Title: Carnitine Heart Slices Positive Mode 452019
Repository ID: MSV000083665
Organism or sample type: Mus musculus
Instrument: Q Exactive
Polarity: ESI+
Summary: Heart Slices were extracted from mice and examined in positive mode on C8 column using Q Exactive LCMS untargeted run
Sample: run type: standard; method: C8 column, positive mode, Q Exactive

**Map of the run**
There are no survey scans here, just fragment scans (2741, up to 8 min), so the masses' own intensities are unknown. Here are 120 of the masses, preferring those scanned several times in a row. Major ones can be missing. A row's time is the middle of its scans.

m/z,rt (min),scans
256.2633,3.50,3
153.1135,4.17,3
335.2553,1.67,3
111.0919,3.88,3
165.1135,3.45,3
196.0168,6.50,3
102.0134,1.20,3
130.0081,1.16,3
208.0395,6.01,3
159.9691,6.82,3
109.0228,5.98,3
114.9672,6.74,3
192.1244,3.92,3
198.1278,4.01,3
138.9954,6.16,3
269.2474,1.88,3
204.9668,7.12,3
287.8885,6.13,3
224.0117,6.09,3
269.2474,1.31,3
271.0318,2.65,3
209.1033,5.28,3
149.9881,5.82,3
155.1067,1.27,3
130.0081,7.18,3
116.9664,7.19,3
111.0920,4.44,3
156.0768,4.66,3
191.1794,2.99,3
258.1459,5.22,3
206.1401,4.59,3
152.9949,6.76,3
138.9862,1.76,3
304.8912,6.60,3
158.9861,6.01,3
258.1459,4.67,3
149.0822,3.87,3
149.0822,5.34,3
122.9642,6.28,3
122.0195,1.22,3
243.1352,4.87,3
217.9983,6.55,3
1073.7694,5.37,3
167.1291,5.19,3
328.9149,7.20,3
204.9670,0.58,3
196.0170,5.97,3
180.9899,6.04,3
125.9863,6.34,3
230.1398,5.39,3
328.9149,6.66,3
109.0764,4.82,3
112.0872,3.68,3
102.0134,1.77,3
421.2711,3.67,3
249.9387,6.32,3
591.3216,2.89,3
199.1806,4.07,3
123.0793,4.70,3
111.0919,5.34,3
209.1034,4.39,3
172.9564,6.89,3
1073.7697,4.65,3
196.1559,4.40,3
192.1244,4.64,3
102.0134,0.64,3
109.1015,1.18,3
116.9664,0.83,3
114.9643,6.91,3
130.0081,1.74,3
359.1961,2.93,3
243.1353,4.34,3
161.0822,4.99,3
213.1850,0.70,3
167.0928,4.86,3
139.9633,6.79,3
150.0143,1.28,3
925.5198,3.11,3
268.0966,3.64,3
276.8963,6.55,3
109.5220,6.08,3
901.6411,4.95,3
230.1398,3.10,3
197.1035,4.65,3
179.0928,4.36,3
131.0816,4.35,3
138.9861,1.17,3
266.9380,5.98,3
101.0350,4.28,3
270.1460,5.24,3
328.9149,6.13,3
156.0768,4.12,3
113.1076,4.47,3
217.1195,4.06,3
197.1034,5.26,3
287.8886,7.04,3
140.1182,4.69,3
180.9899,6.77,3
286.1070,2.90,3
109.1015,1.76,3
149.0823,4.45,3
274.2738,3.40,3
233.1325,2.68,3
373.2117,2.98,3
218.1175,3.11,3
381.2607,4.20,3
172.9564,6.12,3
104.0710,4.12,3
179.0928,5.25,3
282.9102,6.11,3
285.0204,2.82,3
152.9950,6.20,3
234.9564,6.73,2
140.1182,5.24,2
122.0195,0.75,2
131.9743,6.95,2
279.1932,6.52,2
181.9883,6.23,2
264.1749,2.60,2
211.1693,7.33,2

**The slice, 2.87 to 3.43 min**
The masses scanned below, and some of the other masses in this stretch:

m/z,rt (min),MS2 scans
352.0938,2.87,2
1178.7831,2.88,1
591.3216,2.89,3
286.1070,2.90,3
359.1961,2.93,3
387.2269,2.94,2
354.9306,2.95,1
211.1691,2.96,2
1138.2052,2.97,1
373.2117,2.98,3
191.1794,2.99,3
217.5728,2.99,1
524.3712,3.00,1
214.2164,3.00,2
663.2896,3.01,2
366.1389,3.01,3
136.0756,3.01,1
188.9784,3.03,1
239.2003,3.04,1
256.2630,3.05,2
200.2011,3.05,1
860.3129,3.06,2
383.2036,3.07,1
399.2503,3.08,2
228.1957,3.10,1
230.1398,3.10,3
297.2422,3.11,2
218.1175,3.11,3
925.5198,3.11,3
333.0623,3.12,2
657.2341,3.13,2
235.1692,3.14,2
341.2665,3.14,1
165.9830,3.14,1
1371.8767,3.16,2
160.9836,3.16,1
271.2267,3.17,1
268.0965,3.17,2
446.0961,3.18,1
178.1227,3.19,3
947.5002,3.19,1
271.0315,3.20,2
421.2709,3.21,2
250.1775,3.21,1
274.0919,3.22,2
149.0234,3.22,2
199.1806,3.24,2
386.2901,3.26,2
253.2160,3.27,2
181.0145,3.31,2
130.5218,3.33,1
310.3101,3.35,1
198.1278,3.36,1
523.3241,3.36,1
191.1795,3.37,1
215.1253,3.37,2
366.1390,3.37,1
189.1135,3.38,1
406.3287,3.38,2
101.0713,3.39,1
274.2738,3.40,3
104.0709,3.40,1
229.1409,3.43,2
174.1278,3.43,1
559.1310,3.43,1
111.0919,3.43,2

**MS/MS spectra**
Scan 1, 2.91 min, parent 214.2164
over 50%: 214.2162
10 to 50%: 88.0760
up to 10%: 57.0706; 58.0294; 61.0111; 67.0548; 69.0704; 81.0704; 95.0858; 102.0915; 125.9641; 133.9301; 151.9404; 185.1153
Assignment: Ion formula C13H28NO+; adduct and structure open.
Peak formulas, by exact mass:
  57.0706: C4H9+
  58.0294: C2H4NO+
  67.0548: C5H7+
  69.0704: C5H9+
  81.0704: C6H9+
  88.0760: C4H10NO+
  95.0858: C7H11+
  102.0915: C5H12NO+
  214.2162: C13H28NO+ (precursor)

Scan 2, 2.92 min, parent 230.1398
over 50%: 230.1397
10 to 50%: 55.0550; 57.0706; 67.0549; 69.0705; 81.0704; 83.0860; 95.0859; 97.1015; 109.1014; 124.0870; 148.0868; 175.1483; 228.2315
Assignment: C12H16N5+; most likely C12H15N5 as [M+H]+. No structure assigned.
Peak formulas, by exact mass:
  55.0550: C4H7+
  57.0706: C4H9+
  67.0549: C5H7+
  69.0705: C5H9+
  81.0704: C6H9+
  83.0860: C6H11+
  95.0859: C7H11+
  97.1015: C7H13+
  109.1014: C8H13+
  124.0870: C6H10N3+
  148.0868: C8H10N3+
  230.1397: C12H16N5+ (precursor)
Possible structures for C12H15N5 [M+H]+ (probability):
  Cc1cc(Nc2cc(C)nc(C)n2)nc(C)n1 (0.18)
  Cc1cc(C)nc(Nc2nc(C)cc(C)n2)n1 (0.09)
  none of these (0.73)

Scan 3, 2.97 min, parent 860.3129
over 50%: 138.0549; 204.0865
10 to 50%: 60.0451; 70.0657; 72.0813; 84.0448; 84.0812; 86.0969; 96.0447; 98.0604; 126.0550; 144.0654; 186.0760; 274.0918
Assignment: [M+H-H2O]+ of C33H55N3O24; a weak lead is CC(=O)NC1C(OCC2OC(O)C(NC(C)=O)C(OC3OC(COC4(C(=O)O)CC(O)C(NC(C)=O)C(C(O)C(O)CO)O4)C(O)C(O)C3O)C2O)OC(CO)C(O)C1O or something close to it.
Peak formulas, by exact mass:
  60.0451: C2H6NO+
  70.0657: C4H8N+
  72.0813: C4H10N+
  84.0448: C4H6NO+
  84.0812: C5H10N+
  86.0969: C5H12N+
  96.0447: C5H6NO+
  98.0604: C5H8NO+
  126.0550: C6H8NO2+
  138.0549: C7H8NO2+
  144.0654: C6H10NO3+
  186.0760: C8H12NO4+
  204.0865: C8H14NO5+
  274.0918: C11H16NO7+

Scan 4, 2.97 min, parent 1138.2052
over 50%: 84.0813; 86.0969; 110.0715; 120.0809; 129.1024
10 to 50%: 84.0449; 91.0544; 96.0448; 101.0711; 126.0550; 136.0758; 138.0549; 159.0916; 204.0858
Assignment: By mass alone: 159.0916 C10H11N2+, 138.0549 C7H8NO2+, 136.0758 C8H10NO+, 129.1024 C6H13N2O+, 126.0550 C6H8NO2+, 120.0809 C8H10N+, 110.0715 C5H8N3+, 101.0711 C4H9N2O+, 96.0448 C5H6NO+, 91.0544 C7H7+, 86.0969 C5H12N+, 84.0813 C5H10N+, 84.0449 C4H6NO+. Often a marker: 136.0758 (tyrosine immonium), 120.0809 (phenylalanine immonium), 110.0715 (histidine immonium); isomers are possible. No formula scored well. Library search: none.

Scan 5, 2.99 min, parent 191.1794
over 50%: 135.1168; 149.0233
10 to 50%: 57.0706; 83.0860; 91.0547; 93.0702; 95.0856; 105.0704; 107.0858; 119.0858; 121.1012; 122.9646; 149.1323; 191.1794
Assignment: Ion formula C14H23+; adduct and structure open.
Peak formulas, by exact mass:
  57.0706: C4H9+
  83.0860: C6H11+
  91.0547: C7H7+
  93.0702: C7H9+
  95.0856: C7H11+
  105.0704: C8H9+
  107.0858: C8H11+
  119.0858: C9H11+
  121.1012: C9H13+
  135.1168: C10H15+
  149.1323: C11H17+
  191.1794: C14H23+ (precursor)

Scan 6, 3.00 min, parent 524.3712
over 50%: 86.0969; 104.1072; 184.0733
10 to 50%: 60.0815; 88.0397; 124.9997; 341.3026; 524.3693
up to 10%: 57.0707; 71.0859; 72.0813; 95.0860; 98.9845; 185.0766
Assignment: Level 3: LPC 18:0 | C26H54NO7P | [M+H]+.
Peak formulas, by exact mass:
  57.0707: C4H9+
  60.0815: C3H10N+
  71.0859: C5H11+
  72.0813: C4H10N+
  86.0969: C5H12N+
  88.0397: C3H6NO2+
  95.0860: C7H11+
  98.9845: H4O4P+
  104.1072: C5H14NO+
  124.9997: C2H6O4P+
  184.0733: C5H15NO4P+
  524.3693: C26H55NO7P+ (precursor)

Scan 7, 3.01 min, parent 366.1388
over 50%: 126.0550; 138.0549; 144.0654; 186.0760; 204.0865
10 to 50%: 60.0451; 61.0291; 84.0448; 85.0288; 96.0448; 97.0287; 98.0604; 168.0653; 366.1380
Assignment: Ion formula C14H24NO10+; adduct and structure open.
Peak formulas, by exact mass:
  60.0451: C2H6NO+
  61.0291: C2H5O2+
  84.0448: C4H6NO+
  85.0288: C4H5O2+
  96.0448: C5H6NO+
  97.0287: C5H5O2+
  98.0604: C5H8NO+
  126.0550: C6H8NO2+
  138.0549: C7H8NO2+
  144.0654: C6H10NO3+
  168.0653: C8H10NO3+
  186.0760: C8H12NO4+
  204.0865: C8H14NO5+
  366.1380: C14H24NO10+ (precursor)

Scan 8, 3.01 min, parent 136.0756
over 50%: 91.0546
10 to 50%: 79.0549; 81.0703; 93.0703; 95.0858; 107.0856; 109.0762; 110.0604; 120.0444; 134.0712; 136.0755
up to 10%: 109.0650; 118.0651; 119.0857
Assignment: Ion formula C8H10NO+; adduct and structure open. A better scan would help confirm this.
Peak formulas, by exact mass:
  79.0549: C6H7+
  81.0703: C6H9+
  91.0546: C7H7+
  93.0703: C7H9+
  109.0650: C7H9O+
  110.0604: C6H8NO+
  118.0651: C8H8N+
  120.0444: C7H6NO+
  136.0755: C8H10NO+ (precursor)

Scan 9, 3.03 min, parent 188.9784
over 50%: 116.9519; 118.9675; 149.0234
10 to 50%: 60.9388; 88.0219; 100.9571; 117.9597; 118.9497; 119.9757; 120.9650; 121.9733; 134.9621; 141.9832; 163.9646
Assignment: Likely inorganic or metal-containing ion.

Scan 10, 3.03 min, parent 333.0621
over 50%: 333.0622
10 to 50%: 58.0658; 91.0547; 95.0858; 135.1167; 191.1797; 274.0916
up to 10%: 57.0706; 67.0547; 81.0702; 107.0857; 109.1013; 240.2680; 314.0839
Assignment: By mass alone: 135.1167 C10H15+, 109.1013 C8H13+, 107.0857 C8H11+, 95.0858 C7H11+, 91.0547 C7H7+, 81.0702 C6H9+, 67.0547 C5H7+. Often a marker: 91.0547 (benzyl or tropylium); isomers are possible. No formula scored well. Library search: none.

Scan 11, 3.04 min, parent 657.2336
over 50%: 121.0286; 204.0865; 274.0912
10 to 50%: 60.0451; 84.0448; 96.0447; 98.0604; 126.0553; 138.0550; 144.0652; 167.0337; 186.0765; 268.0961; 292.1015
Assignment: Ion formula C25H41N2O18+; adduct and structure open. Likely class: Organooxygen compounds.
Peak formulas, by exact mass:
  60.0451: C2H6NO+
  84.0448: C4H6NO+
  96.0447: C5H6NO+
  98.0604: C5H8NO+
  121.0286: C7H5O2+
  126.0553: C6H8NO2+
  138.0550: C7H8NO2+
  144.0652: C6H10NO3+
  167.0337: C8H7O4+
  186.0765: C8H12NO4+
  204.0865: C8H14NO5+
  268.0961: C16H14NO3+

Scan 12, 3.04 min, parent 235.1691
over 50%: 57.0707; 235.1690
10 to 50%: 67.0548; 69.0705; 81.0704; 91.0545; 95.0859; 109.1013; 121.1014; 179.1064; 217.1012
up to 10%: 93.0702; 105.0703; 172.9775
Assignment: C15H23O2+; most likely C15H22O2 as [M+H]+. No structure assigned.
Peak formulas, by exact mass:
  57.0707: C4H9+
  67.0548: C5H7+
  69.0705: C5H9+
  81.0704: C6H9+
  91.0545: C7H7+
  93.0702: C7H9+
  95.0859: C7H11+
  105.0703: C8H9+
  109.1013: C8H13+
  121.1014: C9H13+
  179.1064: C11H15O2+
  235.1690: C15H23O2+ (precursor)
Possible structures for C15H22O2 [M+H]+ (probability):
  3,5-Ditert-butyl-4-hydroxybenzaldehyde, CC(C)(C)c1cc(C=O)cc(C(C)(C)C)c1O (0.11)
  3,5-Di-tert-butylsalicylaldehyde, CC(C)(C)c1cc(C=O)c(O)c(C(C)(C)C)c1 (0.11)
  3,5-Di-tert-butylbenzoic acid, CC(C)(C)c1cc(C(=O)O)cc(C(C)(C)C)c1 (0.04)
  none of these (0.74)

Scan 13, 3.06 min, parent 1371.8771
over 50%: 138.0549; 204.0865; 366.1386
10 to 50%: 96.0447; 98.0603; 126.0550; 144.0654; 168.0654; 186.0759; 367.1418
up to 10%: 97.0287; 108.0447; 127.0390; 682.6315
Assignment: By mass alone: 168.0654 C8H10NO3+, 144.0654 C6H10NO3+, 138.0549 C7H8NO2+, 127.0390 C6H7O3+, 126.0550 C6H8NO2+, 98.0603 C5H8NO+, 97.0287 C5H5O2+, 96.0447 C5H6NO+. No formula scored well. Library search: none.

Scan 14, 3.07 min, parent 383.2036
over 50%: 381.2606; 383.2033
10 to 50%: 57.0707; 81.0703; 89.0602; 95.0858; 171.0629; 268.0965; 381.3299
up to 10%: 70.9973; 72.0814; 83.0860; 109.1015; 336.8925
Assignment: Ion formula probably C18H32NaO7+. The call may need more than this one scan.

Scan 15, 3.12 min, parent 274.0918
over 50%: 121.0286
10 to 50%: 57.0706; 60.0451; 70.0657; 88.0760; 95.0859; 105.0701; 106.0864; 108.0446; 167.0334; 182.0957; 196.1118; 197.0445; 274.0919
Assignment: Ion formula C11H16NO7+; adduct and structure open.
Peak formulas, by exact mass:
  57.0706: C4H9+
  60.0451: C2H6NO+
  70.0657: C4H8N+
  88.0760: C4H10NO+
  95.0859: C7H11+
  105.0701: C8H9+
  106.0864: C4H12NO2+
  108.0446: C6H6NO+
  121.0286: C7H5O2+
  167.0334: C8H7O4+
  197.0445: C9H9O5+
  274.0919: C11H16NO7+ (precursor)

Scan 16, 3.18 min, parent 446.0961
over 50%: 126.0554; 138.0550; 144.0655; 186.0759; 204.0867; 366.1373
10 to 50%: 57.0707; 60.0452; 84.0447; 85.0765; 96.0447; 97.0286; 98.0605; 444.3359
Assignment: [M+H-H2O]+ of C14H25NO14S; a weak lead is beta-Galp6S-(1->4)-GlcpNAc, CC(=O)NC1C(O)OC(CO)C(OC2OC(COS(=O)(=O)O)C(O)C(O)C2O)C1O or something close to it.
Peak formulas, by exact mass:
  57.0707: C4H9+
  60.0452: C2H6NO+
  84.0447: C4H6NO+
  96.0447: C5H6NO+
  97.0286: C5H5O2+
  98.0605: C5H8NO+
  126.0554: C6H8NO2+
  138.0550: C7H8NO2+
  144.0655: C6H10NO3+
  186.0759: C8H12NO4+
  204.0867: C8H14NO5+

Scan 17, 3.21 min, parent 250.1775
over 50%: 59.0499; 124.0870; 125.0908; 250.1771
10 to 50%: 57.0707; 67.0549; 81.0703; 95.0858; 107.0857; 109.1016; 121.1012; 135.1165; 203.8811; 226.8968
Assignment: Ion formula C13H25NNaO2+; adduct and structure open. Another ion of the same compound would help confirm this.
Peak formulas, by exact mass:
  57.0707: C4H9+
  59.0499: C3H7O+
  67.0549: C5H7+
  81.0703: C6H9+
  95.0858: C7H11+
  107.0857: C8H11+
  109.1016: C8H13+
  121.1012: C9H13+
  135.1165: C10H15+
  250.1771: C13H25NNaO2+ (precursor)

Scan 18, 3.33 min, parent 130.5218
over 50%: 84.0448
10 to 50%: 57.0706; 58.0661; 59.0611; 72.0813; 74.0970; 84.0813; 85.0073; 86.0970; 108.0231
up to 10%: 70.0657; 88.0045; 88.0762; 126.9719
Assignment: No formula scored well. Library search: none.

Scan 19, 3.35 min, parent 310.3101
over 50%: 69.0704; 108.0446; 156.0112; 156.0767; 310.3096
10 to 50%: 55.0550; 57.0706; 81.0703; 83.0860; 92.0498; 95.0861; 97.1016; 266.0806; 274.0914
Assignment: Ion formula C20H40NO+; adduct and structure open. A better scan would help confirm this.
Peak formulas, by exact mass:
  55.0550: C4H7+
  57.0706: C4H9+
  69.0704: C5H9+
  81.0703: C6H9+
  83.0860: C6H11+
  95.0861: C7H11+
  97.1016: C7H13+
  310.3096: C20H40NO+ (precursor)

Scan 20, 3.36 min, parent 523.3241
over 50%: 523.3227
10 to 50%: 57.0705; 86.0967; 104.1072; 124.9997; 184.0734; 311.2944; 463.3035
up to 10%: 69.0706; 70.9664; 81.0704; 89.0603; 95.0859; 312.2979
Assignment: Neutral losses: C2H4O2 to 463.3035. By mass alone: 104.1072 C5H14NO+, 95.0859 C7H11+, 89.0603 C4H9O2+, 86.0967 C5H12N+, 81.0704 C6H9+. Often a marker: 104.1072 (choline); isomers are possible. No formula scored well. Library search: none.

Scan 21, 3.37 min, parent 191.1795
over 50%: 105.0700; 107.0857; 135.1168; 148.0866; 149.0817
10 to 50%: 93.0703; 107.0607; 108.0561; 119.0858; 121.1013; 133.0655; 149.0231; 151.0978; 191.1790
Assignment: Ion formula C14H23+; adduct and structure open.

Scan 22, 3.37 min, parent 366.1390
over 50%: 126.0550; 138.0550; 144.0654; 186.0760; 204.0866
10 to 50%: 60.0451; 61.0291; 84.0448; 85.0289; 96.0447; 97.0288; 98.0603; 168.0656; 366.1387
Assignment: Ion formula C14H24NO10+; adduct and structure open.
Peak formulas, by exact mass:
  60.0451: C2H6NO+
  61.0291: C2H5O2+
  84.0448: C4H6NO+
  85.0289: C4H5O2+
  96.0447: C5H6NO+
  97.0288: C5H5O2+
  98.0603: C5H8NO+
  126.0550: C6H8NO2+
  138.0550: C7H8NO2+
  144.0654: C6H10NO3+
  168.0656: C8H10NO3+
  186.0760: C8H12NO4+
  204.0866: C8H14NO5+
  366.1387: C14H24NO10+ (precursor)

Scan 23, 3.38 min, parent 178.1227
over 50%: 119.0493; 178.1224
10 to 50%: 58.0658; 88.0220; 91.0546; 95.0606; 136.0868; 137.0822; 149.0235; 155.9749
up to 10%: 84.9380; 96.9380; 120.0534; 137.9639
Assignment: C11H16NO+; most likely C11H16NO as [M]+. No structure assigned.
Peak formulas, by exact mass:
  58.0658: C3H8N+
  91.0546: C7H7+
  119.0493: C8H7O+
  178.1224: C11H16NO+ (precursor)
Possible structures for C11H16NO [M]+ (probability):
  trimethyl(phenacyl)azanium, C[N+](C)(C)CC(=O)c1ccccc1 (0.32)
  (3-formylphenyl)methyl-trimethylazanium, C[N+](C)(C)Cc1cccc(C=O)c1 (0.04)
  (2-formylphenyl)methyl-trimethylazanium, C[N+](C)(C)Cc1ccccc1C=O (0.03)
  none of these (0.61)

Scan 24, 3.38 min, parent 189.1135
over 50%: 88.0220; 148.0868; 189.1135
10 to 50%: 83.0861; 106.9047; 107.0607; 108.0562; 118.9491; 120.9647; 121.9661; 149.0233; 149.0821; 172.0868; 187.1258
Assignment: Ion formula probably C10H13N4+. Another ion of the same compound would help confirm this.

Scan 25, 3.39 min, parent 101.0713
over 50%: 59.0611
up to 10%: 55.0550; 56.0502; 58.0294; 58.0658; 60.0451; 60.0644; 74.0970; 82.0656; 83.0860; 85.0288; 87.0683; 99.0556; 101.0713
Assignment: C4H9N2O+; most likely C4H8N2O as [M+H]+. No structure assigned.
Peak formulas, by exact mass:
  56.0502: C3H6N+
  59.0611: C2H7N2+
  60.0451: C2H6NO+
  101.0713: C4H9N2O+ (precursor)

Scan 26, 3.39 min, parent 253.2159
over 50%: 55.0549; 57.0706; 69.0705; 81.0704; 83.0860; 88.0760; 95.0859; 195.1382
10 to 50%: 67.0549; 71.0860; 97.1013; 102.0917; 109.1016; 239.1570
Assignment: Ion formula C16H29O2+; adduct and structure open.
Peak formulas, by exact mass:
  55.0549: C4H7+
  57.0706: C4H9+
  67.0549: C5H7+
  69.0705: C5H9+
  71.0860: C5H11+
  81.0704: C6H9+
  83.0860: C6H11+
  95.0859: C7H11+
  97.1013: C7H13+
  109.1016: C8H13+
  195.1382: C12H19O2+

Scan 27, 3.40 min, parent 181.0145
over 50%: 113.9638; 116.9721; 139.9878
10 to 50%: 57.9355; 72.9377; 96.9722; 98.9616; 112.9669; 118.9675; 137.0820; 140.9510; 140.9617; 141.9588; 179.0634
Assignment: Likely inorganic or metal-containing ion.

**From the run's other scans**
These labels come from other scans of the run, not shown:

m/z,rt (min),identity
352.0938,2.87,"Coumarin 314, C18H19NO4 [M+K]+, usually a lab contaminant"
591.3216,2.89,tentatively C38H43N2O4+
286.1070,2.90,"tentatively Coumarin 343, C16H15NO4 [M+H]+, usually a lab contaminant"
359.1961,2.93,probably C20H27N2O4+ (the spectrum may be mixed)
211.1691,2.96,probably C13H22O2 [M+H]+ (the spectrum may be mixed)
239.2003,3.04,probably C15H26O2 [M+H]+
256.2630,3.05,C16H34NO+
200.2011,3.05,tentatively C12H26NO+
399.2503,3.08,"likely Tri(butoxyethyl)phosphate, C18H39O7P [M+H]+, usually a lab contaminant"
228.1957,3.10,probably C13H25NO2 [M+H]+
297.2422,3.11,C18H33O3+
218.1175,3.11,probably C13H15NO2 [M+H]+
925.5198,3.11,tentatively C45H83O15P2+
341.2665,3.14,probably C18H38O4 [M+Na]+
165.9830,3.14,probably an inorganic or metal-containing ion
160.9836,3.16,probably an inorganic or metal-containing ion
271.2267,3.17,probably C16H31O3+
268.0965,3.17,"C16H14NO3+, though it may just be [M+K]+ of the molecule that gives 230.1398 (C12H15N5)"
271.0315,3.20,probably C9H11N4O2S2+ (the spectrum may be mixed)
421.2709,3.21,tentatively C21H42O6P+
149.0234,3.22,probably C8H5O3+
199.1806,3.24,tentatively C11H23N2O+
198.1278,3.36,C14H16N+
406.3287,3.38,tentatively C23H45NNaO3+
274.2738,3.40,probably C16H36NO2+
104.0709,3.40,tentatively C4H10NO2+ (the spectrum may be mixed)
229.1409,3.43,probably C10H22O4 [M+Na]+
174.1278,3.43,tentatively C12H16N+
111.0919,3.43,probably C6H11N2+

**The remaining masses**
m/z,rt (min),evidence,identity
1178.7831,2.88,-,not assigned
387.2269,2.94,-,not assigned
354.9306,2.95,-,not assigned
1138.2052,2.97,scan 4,not assigned
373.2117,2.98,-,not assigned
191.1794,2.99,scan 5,C14H23+
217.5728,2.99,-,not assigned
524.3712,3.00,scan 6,"LPC 18:0, C26H54NO7P [M+H]+"
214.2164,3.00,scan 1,C13H28NO+
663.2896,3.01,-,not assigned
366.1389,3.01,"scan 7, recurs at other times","C14H24NO10+ (perhaps background, or a peak's tail)"
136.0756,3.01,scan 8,probably C8H10NO+
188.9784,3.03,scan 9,probably an inorganic or metal-containing ion
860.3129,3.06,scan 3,"tentatively CC(=O)NC1C(OCC2OC(O)C(NC(C)=O)C(OC3OC(COC4(C(=O)O)CC(O)C(NC(C)=O)C(C(O)C(O)CO)O4)C(O)C(O)C3O)C2O)OC(CO)C(O)C1O or an isomer, C33H55N3O24 [M+H-H2O]+"
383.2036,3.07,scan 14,tentatively C18H32NaO7+
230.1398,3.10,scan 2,probably C12H15N5 [M+H]+
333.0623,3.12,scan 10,not assigned
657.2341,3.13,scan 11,C25H41N2O18+
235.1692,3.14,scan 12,probably C15H22O2 [M+H]+
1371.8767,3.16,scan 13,not assigned
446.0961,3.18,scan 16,"tentatively beta-Galp6S-(1->4)-GlcpNAc or an isomer, C14H25NO14S [M+H-H2O]+"
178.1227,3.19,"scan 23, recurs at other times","probably C11H16NO [M]+ (perhaps background, or a peak's tail)"
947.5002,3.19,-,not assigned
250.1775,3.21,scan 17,probably C13H25NNaO2+
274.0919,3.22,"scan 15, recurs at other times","C11H16NO7+ (perhaps background, or a peak's tail)"
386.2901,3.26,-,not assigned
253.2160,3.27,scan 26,C16H29O2+
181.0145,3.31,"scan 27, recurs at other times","probably an inorganic or metal-containing ion (perhaps background, or a peak's tail)"
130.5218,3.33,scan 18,not assigned
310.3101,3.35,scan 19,probably C20H40NO+
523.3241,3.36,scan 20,not assigned
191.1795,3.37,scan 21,probably C14H23+
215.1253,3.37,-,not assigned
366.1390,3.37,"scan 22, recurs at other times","C14H24NO10+ (perhaps background, or a peak's tail)"
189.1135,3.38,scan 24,tentatively C10H13N4+
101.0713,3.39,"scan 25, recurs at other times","probably C4H8N2O [M+H]+ (perhaps background, or a peak's tail)"
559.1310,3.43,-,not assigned